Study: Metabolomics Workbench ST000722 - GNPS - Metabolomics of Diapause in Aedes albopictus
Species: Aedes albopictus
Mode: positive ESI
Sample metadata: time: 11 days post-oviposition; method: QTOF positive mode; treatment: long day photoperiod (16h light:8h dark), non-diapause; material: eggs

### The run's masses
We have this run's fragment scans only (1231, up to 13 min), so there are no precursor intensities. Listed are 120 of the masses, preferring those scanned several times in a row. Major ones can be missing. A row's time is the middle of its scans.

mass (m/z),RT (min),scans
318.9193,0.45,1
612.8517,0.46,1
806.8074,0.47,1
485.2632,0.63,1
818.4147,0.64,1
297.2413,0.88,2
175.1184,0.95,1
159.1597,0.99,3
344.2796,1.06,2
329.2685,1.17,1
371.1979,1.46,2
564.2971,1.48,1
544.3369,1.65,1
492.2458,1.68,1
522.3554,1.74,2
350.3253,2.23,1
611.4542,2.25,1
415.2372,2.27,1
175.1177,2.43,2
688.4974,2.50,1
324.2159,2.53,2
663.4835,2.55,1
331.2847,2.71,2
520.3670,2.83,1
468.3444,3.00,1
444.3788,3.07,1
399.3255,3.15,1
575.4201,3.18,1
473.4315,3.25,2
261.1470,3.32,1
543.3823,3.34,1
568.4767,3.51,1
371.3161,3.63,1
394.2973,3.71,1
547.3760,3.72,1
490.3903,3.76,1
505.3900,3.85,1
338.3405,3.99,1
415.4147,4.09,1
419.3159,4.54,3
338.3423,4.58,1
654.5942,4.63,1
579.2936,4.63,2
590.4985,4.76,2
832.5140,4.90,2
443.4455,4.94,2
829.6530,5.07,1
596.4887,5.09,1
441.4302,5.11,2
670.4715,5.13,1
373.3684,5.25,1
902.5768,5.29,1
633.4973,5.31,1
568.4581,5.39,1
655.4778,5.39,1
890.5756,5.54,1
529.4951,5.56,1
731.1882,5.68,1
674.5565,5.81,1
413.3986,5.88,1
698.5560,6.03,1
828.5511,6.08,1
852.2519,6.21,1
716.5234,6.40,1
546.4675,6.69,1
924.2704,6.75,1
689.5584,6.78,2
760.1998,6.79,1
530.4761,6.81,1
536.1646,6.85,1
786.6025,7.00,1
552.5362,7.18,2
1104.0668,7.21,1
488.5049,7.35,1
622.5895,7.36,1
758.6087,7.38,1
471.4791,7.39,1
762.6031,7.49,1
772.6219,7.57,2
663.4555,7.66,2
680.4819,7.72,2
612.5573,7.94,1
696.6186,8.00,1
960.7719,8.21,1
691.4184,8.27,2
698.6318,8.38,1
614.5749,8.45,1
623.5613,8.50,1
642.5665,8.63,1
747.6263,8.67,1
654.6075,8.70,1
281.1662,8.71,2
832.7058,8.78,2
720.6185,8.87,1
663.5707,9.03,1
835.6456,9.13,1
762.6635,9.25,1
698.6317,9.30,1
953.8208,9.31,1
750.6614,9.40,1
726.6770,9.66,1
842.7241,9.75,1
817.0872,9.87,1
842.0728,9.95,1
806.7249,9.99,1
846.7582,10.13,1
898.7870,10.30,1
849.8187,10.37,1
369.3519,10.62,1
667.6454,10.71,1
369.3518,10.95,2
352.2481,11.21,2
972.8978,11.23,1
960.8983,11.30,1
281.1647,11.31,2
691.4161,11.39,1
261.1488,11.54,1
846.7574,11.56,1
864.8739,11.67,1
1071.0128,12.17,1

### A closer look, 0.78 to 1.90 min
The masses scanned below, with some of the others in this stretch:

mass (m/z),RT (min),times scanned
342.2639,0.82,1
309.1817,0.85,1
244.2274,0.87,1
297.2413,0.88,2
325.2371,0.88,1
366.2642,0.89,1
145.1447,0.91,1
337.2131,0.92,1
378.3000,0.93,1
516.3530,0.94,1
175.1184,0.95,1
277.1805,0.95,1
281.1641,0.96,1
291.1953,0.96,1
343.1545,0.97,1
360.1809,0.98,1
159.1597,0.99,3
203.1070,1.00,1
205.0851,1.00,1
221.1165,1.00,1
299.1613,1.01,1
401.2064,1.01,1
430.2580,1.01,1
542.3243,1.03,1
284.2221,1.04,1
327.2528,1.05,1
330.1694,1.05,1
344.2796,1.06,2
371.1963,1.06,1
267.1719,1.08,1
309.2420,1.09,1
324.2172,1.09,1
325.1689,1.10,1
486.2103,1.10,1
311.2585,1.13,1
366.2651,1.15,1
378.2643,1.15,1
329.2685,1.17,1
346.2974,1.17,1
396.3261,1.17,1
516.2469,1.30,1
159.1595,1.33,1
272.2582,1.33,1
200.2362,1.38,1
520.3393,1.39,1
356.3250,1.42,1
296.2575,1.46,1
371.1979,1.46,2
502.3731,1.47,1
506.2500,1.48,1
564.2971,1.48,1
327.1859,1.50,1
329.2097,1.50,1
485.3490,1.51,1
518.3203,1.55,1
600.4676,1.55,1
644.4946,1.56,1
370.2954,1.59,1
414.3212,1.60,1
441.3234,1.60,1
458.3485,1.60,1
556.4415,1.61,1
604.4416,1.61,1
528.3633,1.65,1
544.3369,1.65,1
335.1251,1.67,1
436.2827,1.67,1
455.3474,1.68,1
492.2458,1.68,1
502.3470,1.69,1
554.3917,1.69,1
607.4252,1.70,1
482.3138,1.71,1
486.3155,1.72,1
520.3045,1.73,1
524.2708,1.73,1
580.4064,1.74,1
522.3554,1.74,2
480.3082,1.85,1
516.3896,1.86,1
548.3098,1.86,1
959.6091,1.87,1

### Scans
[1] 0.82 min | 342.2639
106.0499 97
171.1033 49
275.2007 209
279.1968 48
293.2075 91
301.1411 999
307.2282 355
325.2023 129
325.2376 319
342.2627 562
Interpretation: Ion formula probably C19H36NO4+. Another ion of the same compound would help confirm this.

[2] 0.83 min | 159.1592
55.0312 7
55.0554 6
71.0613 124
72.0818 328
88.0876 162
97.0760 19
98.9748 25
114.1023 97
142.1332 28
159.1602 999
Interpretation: C7H19N4+; most likely C7H18N4 as [M+H]+. No structure assigned. Confidence 0.98.
Peaks: 71.0613 C3H7N2+ | 88.0876 C3H10N3+ | 114.1023 C5H12N3+ | 142.1332 C7H16N3+ | 159.1602 C7H19N4+ (precursor)
Candidates for C7H18N4 [M+H]+, with the chance of each: CN(C)C(=N)NCCCCN (in silico), p=0.20 | CCNC(=N)NCCCCN, p=0.07 | something else, p=0.73

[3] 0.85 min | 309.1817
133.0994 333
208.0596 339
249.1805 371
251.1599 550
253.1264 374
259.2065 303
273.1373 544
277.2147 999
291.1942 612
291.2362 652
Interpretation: Not annotated.

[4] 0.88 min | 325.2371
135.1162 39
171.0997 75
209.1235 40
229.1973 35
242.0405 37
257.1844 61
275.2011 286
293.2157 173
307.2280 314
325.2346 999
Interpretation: C19H33O4+; most likely C19H32O4 as [M+H]+. No structure assigned. Confidence 0.77.
Peaks: 135.1162 C10H15+ | 275.2011 C18H27O2+ | 307.2280 C19H31O3+ | 325.2346 C19H33O4+ (precursor)

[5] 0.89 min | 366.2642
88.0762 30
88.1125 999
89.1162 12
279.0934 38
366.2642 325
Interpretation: Ion formula probably C21H36NO4+. Confidence 0.85.
Peaks: 88.1125 C5H14N+ | 366.2642 C21H36NO4+ (precursor)
Candidates for C21H35NO4 [M+H]+, with the chance of each: CCCCCCCCCCCCNC(Cc1ccc(O)c(O)c1)C(=O)O, p=0.05 | something else, p=0.95

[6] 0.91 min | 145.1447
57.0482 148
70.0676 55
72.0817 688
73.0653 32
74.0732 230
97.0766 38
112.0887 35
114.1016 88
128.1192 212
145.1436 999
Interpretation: Ion formula probably C6H17N4+. This spectrum alone may not be enough to confirm it.

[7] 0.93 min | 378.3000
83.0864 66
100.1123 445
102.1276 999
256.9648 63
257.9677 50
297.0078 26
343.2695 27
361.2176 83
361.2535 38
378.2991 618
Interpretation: Tentative formulas, best first: C23H40NO3+ 0.63. If right, neutral C23H39NO3, [M+H]+. Assuming C23H40NO3+: assigned ions: 102.1276 C6H16N+, 100.1123 C6H14N+, 83.0864 C6H11+.

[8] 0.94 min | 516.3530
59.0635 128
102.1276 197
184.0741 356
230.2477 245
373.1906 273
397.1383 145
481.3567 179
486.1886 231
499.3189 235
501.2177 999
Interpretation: Low-mass fragments fit 102.1276 C6H16N+.

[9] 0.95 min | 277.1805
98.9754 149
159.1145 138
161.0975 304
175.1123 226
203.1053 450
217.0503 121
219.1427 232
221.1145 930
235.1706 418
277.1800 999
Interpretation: Ion formula probably C17H25O3+. This scan alone may not settle the call.

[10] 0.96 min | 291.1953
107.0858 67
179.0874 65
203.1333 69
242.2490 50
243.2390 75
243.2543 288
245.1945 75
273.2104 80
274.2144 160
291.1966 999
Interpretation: Ion formula probably C18H27O3+. Possibly formed in the source.

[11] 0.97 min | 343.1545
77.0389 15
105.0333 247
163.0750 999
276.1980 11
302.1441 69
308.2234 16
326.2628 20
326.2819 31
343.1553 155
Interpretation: [M+H]+ of C20H22O5; best candidate, uncertain: Di(propylene glycol) dibenzoate, CC(COCC(C)OC(=O)c1ccccc1)OC(=O)c1ccccc1. Confidence 0.69.
Peaks: 105.0333 C7H5O+ | 163.0750 C10H11O2+ | 343.1553 C20H23O5+ (precursor)
Candidates for C20H22O5 [M+H]+, with the chance of each: Di(propylene glycol) dibenzoate, CC(COCC(C)OC(=O)c1ccccc1)OC(=O)c1ccccc1, p=0.69 | 2-(2-benzoyloxypropoxy)propyl benzoate, CC(COC(=O)c1ccccc1)OCC(C)OC(=O)c1ccccc1, p=0.09 | 3-(3-benzoyloxypropoxy)propyl benzoate, O=C(OCCCOCCCOC(=O)c1ccccc1)c1ccccc1, p=0.08 | 2-(1-benzoyloxypropan-2-yloxy)propyl benzoate, CC(COC(=O)c1ccccc1)OC(C)COC(=O)c1ccccc1, p=0.08 | something else, p=0.06

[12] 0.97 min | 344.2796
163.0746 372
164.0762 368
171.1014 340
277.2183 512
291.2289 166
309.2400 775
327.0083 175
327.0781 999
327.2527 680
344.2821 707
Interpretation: Losses from the precursor: NH3 to 327.2527, H2O + NH3 to 309.2400.

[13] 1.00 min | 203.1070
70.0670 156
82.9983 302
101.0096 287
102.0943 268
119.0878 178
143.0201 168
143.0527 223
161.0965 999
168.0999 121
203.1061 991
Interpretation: Losses from the precursor: C2H2O to 161.0965.

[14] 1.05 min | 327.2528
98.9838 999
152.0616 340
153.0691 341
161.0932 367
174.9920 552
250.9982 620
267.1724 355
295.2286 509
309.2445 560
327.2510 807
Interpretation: Ion formula probably C19H35O4+.

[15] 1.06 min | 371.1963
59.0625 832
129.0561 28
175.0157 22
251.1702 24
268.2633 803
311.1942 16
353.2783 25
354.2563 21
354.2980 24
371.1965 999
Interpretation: Composition C21H27N2O4+; not identified further. Another ion of the same compound would help confirm this. Much of the strong signal is not assigned to this ion.

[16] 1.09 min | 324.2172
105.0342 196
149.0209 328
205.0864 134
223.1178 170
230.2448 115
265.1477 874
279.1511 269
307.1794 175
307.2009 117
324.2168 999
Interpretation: Ion formula probably C18H30NO4+. Much of the strong signal is not assigned to this ion.

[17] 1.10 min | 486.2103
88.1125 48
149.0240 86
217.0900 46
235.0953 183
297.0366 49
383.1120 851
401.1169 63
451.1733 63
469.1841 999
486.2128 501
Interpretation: C26H32NO8+; most likely C26H28O8 as [M+NH4]+. No structure assigned. Confidence 0.78.
Peaks: 149.0240 C8H5O3+ | 235.0953 C13H15O4+ | 383.1120 C21H19O7+ | 451.1733 C26H27O7+ | 469.1841 C26H29O8+ | 486.2128 C26H32NO8+ (precursor)
Candidates for C26H28O8 [M+NH4]+, with the chance of each: CC1(C)COC(=O)c2ccc(cc2)C(=O)OCC(C)(C)COC(=O)c2ccc(cc2)C(=O)OC1, p=0.23 | CC1(C)COC(=O)c2cccc(c2)C(=O)OCC(C)(C)COC(=O)c2cccc(c2)C(=O)OC1, p=0.20 | CC1(C)COC(=O)c2ccccc2C(=O)OCC(C)(C)COC(=O)c2ccccc2C(=O)OC1, p=0.17 | O=C1OCCCCCOC(=O)c2ccc(cc2)C(=O)OCCCCCOC(=O)c2ccc1cc2, p=0.04 | something else, p=0.36

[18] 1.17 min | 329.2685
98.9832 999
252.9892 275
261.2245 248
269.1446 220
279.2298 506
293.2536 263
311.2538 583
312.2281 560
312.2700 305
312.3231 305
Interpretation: Ion formula probably C19H37O4+.

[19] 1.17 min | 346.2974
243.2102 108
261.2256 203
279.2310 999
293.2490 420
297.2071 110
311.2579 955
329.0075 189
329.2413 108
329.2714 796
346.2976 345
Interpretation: Ion formula probably C19H40NO4+. This spectrum alone may not be enough to confirm it. Confidence 0.52.
Peaks: 243.2102 C18H27+ | 279.2310 C18H31O2+ | 293.2490 C19H33O2+ | 311.2579 C19H35O3+ | 346.2976 C19H40NO4+ (precursor)

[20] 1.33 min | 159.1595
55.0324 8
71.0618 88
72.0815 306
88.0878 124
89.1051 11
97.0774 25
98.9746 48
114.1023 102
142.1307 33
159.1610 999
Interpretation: C7H19N4+; most likely C7H18N4 as [M+H]+. No structure assigned. Confidence 0.98. Likely class: Organonitrogen compounds.
Peaks: 72.0815 C4H10N+ | 88.0878 C3H10N3+ | 114.1023 C5H12N3+ | 159.1610 C7H19N4+ (precursor)
Candidates for C7H18N4 [M+H]+, with the chance of each: CN(C)C(=N)NCCCCN (in silico), p=0.20 | CCNC(=N)NCCCCN, p=0.07 | something else, p=0.73

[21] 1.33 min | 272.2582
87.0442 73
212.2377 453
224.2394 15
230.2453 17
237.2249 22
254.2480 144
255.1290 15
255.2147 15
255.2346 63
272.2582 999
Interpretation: Ion formula probably C16H34NO2+. This spectrum alone may not be enough to confirm it. Confidence 0.58.
Peaks: 87.0442 C4H7O2+ | 212.2377 C14H30N+ | 254.2480 C16H32NO+ | 272.2582 C16H34NO2+ (precursor)

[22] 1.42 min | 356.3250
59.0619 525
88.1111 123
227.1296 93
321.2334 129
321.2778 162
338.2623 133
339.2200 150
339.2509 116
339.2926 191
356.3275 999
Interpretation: Low-mass fragments fit 88.1111 C5H14N+.

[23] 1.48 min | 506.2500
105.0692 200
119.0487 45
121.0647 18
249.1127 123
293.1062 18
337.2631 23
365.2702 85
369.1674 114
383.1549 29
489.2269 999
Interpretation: Ion formula probably C30H36NO6+. Confidence 0.57.
Peaks: 105.0692 C8H9+ | 119.0487 C8H7O+ | 249.1127 C14H17O4+ | 369.1674 C22H25O5+ | 489.2269 C30H33O6+

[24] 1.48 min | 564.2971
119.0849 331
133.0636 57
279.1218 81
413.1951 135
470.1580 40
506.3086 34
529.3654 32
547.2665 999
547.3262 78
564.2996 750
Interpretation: Losses from the precursor: NH3 to 547.2665. Low-mass fragments fit 119.0849 C9H11+.

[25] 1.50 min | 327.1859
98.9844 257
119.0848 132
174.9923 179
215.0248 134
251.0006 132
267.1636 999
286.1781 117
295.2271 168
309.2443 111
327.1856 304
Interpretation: Losses from the precursor: C2H4O2 to 267.1636. Low-mass fragments fit 119.0848 C9H11+.

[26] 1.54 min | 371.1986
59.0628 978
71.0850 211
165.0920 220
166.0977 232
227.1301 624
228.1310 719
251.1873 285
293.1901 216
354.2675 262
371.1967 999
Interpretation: Low-mass fragments fit 71.0850 C5H11+.

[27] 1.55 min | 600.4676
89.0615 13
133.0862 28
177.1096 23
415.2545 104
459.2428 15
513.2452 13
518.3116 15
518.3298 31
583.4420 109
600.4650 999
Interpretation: Tentatively Polidocanol, CCCCCCCCCCCCOCCOCCOCCOCCOCCOCCOCCOCCOCCO or a related isomer (C30H62O10, [M+NH4]+). Confidence 0.63. Likely class: Organooxygen compounds.
Peaks: 133.0862 C6H13O3+ | 415.2545 C18H39O10+ | 583.4420 C30H63O10+ | 600.4650 C30H66NO10+ (precursor)

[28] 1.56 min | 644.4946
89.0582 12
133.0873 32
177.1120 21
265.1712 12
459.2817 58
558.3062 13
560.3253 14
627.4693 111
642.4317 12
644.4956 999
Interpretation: C32H70NO11+; most likely C32H66O11 as [M+NH4]+. No structure assigned. Confidence 0.80. Likely class: Organooxygen compounds. This scan alone may not settle the call.
Peaks: 177.1120 C8H17O4+ | 459.2817 C20H43O11+ | 627.4693 C32H67O11+ | 644.4956 C32H70NO11+ (precursor)
Candidates for C32H66O11 [M+NH4]+, with the chance of each: CCCCCCCCCCCCOCCOCCOCCOCCOCCOCCOCCOCCOCCOCCO, p=0.37 | something else, p=0.63

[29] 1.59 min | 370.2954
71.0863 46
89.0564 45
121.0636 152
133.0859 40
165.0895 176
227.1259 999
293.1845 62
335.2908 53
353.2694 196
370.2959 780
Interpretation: Composition C21H40NO4+; not identified further. This scan alone may not settle the call.

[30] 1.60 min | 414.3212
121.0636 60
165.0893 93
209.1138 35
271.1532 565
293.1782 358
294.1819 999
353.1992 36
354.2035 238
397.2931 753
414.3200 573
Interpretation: C23H44NO5+; most likely C23H40O5 as [M+NH4]+. No structure assigned.

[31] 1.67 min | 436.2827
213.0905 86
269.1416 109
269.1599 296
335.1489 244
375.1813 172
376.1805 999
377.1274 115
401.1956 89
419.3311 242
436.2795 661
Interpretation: Ion formula probably C21H43NO6P+. Another ion of the same compound would help confirm this.

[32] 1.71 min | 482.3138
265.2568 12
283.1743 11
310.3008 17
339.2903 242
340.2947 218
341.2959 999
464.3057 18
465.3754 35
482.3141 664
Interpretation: Ion formula probably C23H47NO7P+. The selected precursor is its M+2 isotope peak. Confidence 0.83.

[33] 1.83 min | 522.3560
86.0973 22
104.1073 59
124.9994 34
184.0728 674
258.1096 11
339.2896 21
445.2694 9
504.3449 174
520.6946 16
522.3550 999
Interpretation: Lipid: LPC 18:1 (C26H52NO7P, [M+H]+).
Peaks: 104.1073 C5H14NO+ | 124.9994 C2H6O4P+ | 184.0728 C5H15NO4P+ | 504.3449 C26H51NO6P+ | 522.3550 C26H53NO7P+ (precursor)

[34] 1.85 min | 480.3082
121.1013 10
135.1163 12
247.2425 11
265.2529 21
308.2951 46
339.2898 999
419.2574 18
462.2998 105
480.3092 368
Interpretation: Lipid: LPE 18:1 (C23H46NO7P, [M+H]+).
Peaks: 308.2951 C20H38NO+ | 339.2898 C21H39O3+ | 462.2998 C23H45NO6P+ | 480.3092 C23H47NO7P+ (precursor)

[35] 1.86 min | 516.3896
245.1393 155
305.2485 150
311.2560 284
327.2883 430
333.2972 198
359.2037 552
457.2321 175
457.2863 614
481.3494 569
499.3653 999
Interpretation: Losses from the precursor: H2O + NH3 to 481.3494.

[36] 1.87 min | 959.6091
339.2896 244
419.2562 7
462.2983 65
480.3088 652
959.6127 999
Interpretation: Comes out with scan 34, and the two masses fit one molecule, C23H46NO7P, as [M+H]+ there and [2M+H]+ here. The ion is then C46H93N2O14P2+.
Peaks: 339.2896 C21H39O3+ | 959.6127 C46H93N2O14P2+ (precursor)

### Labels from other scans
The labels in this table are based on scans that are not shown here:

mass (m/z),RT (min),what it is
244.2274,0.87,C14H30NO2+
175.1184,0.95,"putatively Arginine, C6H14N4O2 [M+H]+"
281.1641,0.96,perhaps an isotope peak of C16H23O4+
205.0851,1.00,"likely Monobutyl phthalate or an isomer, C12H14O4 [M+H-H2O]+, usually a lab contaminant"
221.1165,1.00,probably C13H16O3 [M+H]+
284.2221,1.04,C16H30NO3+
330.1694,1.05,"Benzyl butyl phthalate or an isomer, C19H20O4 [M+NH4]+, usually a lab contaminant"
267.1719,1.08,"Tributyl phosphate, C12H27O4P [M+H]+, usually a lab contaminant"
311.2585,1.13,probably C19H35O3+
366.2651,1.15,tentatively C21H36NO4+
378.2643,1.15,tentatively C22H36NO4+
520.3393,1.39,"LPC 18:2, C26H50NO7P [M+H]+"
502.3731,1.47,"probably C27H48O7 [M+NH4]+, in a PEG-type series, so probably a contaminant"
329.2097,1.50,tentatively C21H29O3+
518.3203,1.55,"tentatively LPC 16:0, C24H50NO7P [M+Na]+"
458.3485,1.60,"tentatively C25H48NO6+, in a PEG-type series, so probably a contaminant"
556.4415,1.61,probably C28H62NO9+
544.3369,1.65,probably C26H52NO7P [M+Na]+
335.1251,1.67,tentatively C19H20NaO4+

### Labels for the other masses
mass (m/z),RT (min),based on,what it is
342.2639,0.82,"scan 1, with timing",probably [M+NH4]+ of the molecule that gives 325.2371 (C19H32O4)
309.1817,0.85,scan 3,not assigned
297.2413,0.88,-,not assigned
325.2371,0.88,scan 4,probably C19H32O4 [M+H]+
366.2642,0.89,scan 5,tentatively C21H36NO4+
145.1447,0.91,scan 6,tentatively C6H17N4+
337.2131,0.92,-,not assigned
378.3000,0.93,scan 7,not assigned
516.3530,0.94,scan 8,not assigned
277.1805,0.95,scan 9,tentatively C17H25O3+
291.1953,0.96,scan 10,tentatively C18H27O3+
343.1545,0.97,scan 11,"tentatively Di(propylene glycol) dibenzoate, C20H22O5 [M+H]+, usually a lab contaminant"
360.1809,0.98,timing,"probably [M+NH4]+ of the molecule that gives 343.1545 (tentatively Di(propylene glycol) dibenzoate), usually a lab contaminant"
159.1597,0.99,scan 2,probably C7H18N4 [M+H]+
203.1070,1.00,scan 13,not assigned
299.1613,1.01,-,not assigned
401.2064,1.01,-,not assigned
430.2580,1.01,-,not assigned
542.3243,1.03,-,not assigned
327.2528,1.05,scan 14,tentatively C19H35O4+
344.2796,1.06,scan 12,not assigned
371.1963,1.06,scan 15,probably C21H27N2O4+ (the spectrum may be mixed)
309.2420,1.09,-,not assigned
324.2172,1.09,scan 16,tentatively C18H30NO4+ (the spectrum may be mixed)
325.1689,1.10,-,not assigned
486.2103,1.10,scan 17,probably C26H28O8 [M+NH4]+
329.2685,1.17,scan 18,tentatively C19H37O4+
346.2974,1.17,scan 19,tentatively C19H40NO4+
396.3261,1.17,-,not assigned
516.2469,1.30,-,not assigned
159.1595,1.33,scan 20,probably C7H18N4 [M+H]+
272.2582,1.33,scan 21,tentatively C16H34NO2+
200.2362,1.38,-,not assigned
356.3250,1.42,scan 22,not assigned
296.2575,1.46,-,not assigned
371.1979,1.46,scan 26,not assigned
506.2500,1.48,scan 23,tentatively C30H36NO6+
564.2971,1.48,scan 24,not assigned
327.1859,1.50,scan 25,not assigned
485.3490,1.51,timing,"probably [M+H]+ of the molecule that gives 502.3731 (C27H48O7), in a PEG-type series, so probably a contaminant"
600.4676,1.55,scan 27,"tentatively Polidocanol or an isomer, C30H62O10 [M+NH4]+, usually a lab contaminant"
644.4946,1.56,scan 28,probably C32H66O11 [M+NH4]+
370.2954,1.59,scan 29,"probably C21H40NO4+, in a PEG-type series, so probably a contaminant"
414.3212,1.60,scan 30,"probably C23H40O5 [M+NH4]+, in a PEG-type series, so probably a contaminant"
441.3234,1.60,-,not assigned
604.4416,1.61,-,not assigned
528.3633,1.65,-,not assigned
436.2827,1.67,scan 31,tentatively C21H43NO6P+
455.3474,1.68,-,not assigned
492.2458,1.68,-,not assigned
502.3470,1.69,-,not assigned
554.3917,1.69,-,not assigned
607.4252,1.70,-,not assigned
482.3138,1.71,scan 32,perhaps an isotope peak of C23H47NO7P+
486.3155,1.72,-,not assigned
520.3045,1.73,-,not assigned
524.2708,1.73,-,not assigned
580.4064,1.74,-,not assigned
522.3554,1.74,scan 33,"LPC 18:1, C26H52NO7P [M+H]+"
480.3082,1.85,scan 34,"LPE 18:1, C23H46NO7P [M+H]+"
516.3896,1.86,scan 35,not assigned
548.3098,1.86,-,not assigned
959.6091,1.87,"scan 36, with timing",probably [2M+H]+ of the molecule that gives 480.3082 (LPE 18:1)

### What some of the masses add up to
- At 0.88 min, 2 masses probably come from one molecule, C19H32O4: 325.2371 [M+H]+ and 342.2639 [M+NH4]+.
- At 0.97 min, 2 masses probably come from one molecule, tentatively Di(propylene glycol) dibenzoate (C20H22O5), usually a lab contaminant: 343.1545 [M+H]+ and 360.1809 [M+NH4]+.
- At 1.47 min, 2 masses probably come from one molecule, C27H48O7, in a PEG-type series, so probably a contaminant: 502.3731 [M+NH4]+ and 485.3490 [M+H]+.
- At 1.85 min, 2 masses probably come from one molecule, LPE 18:1 (C23H46NO7P): 480.3082 [M+H]+ and 959.6091 [2M+H]+.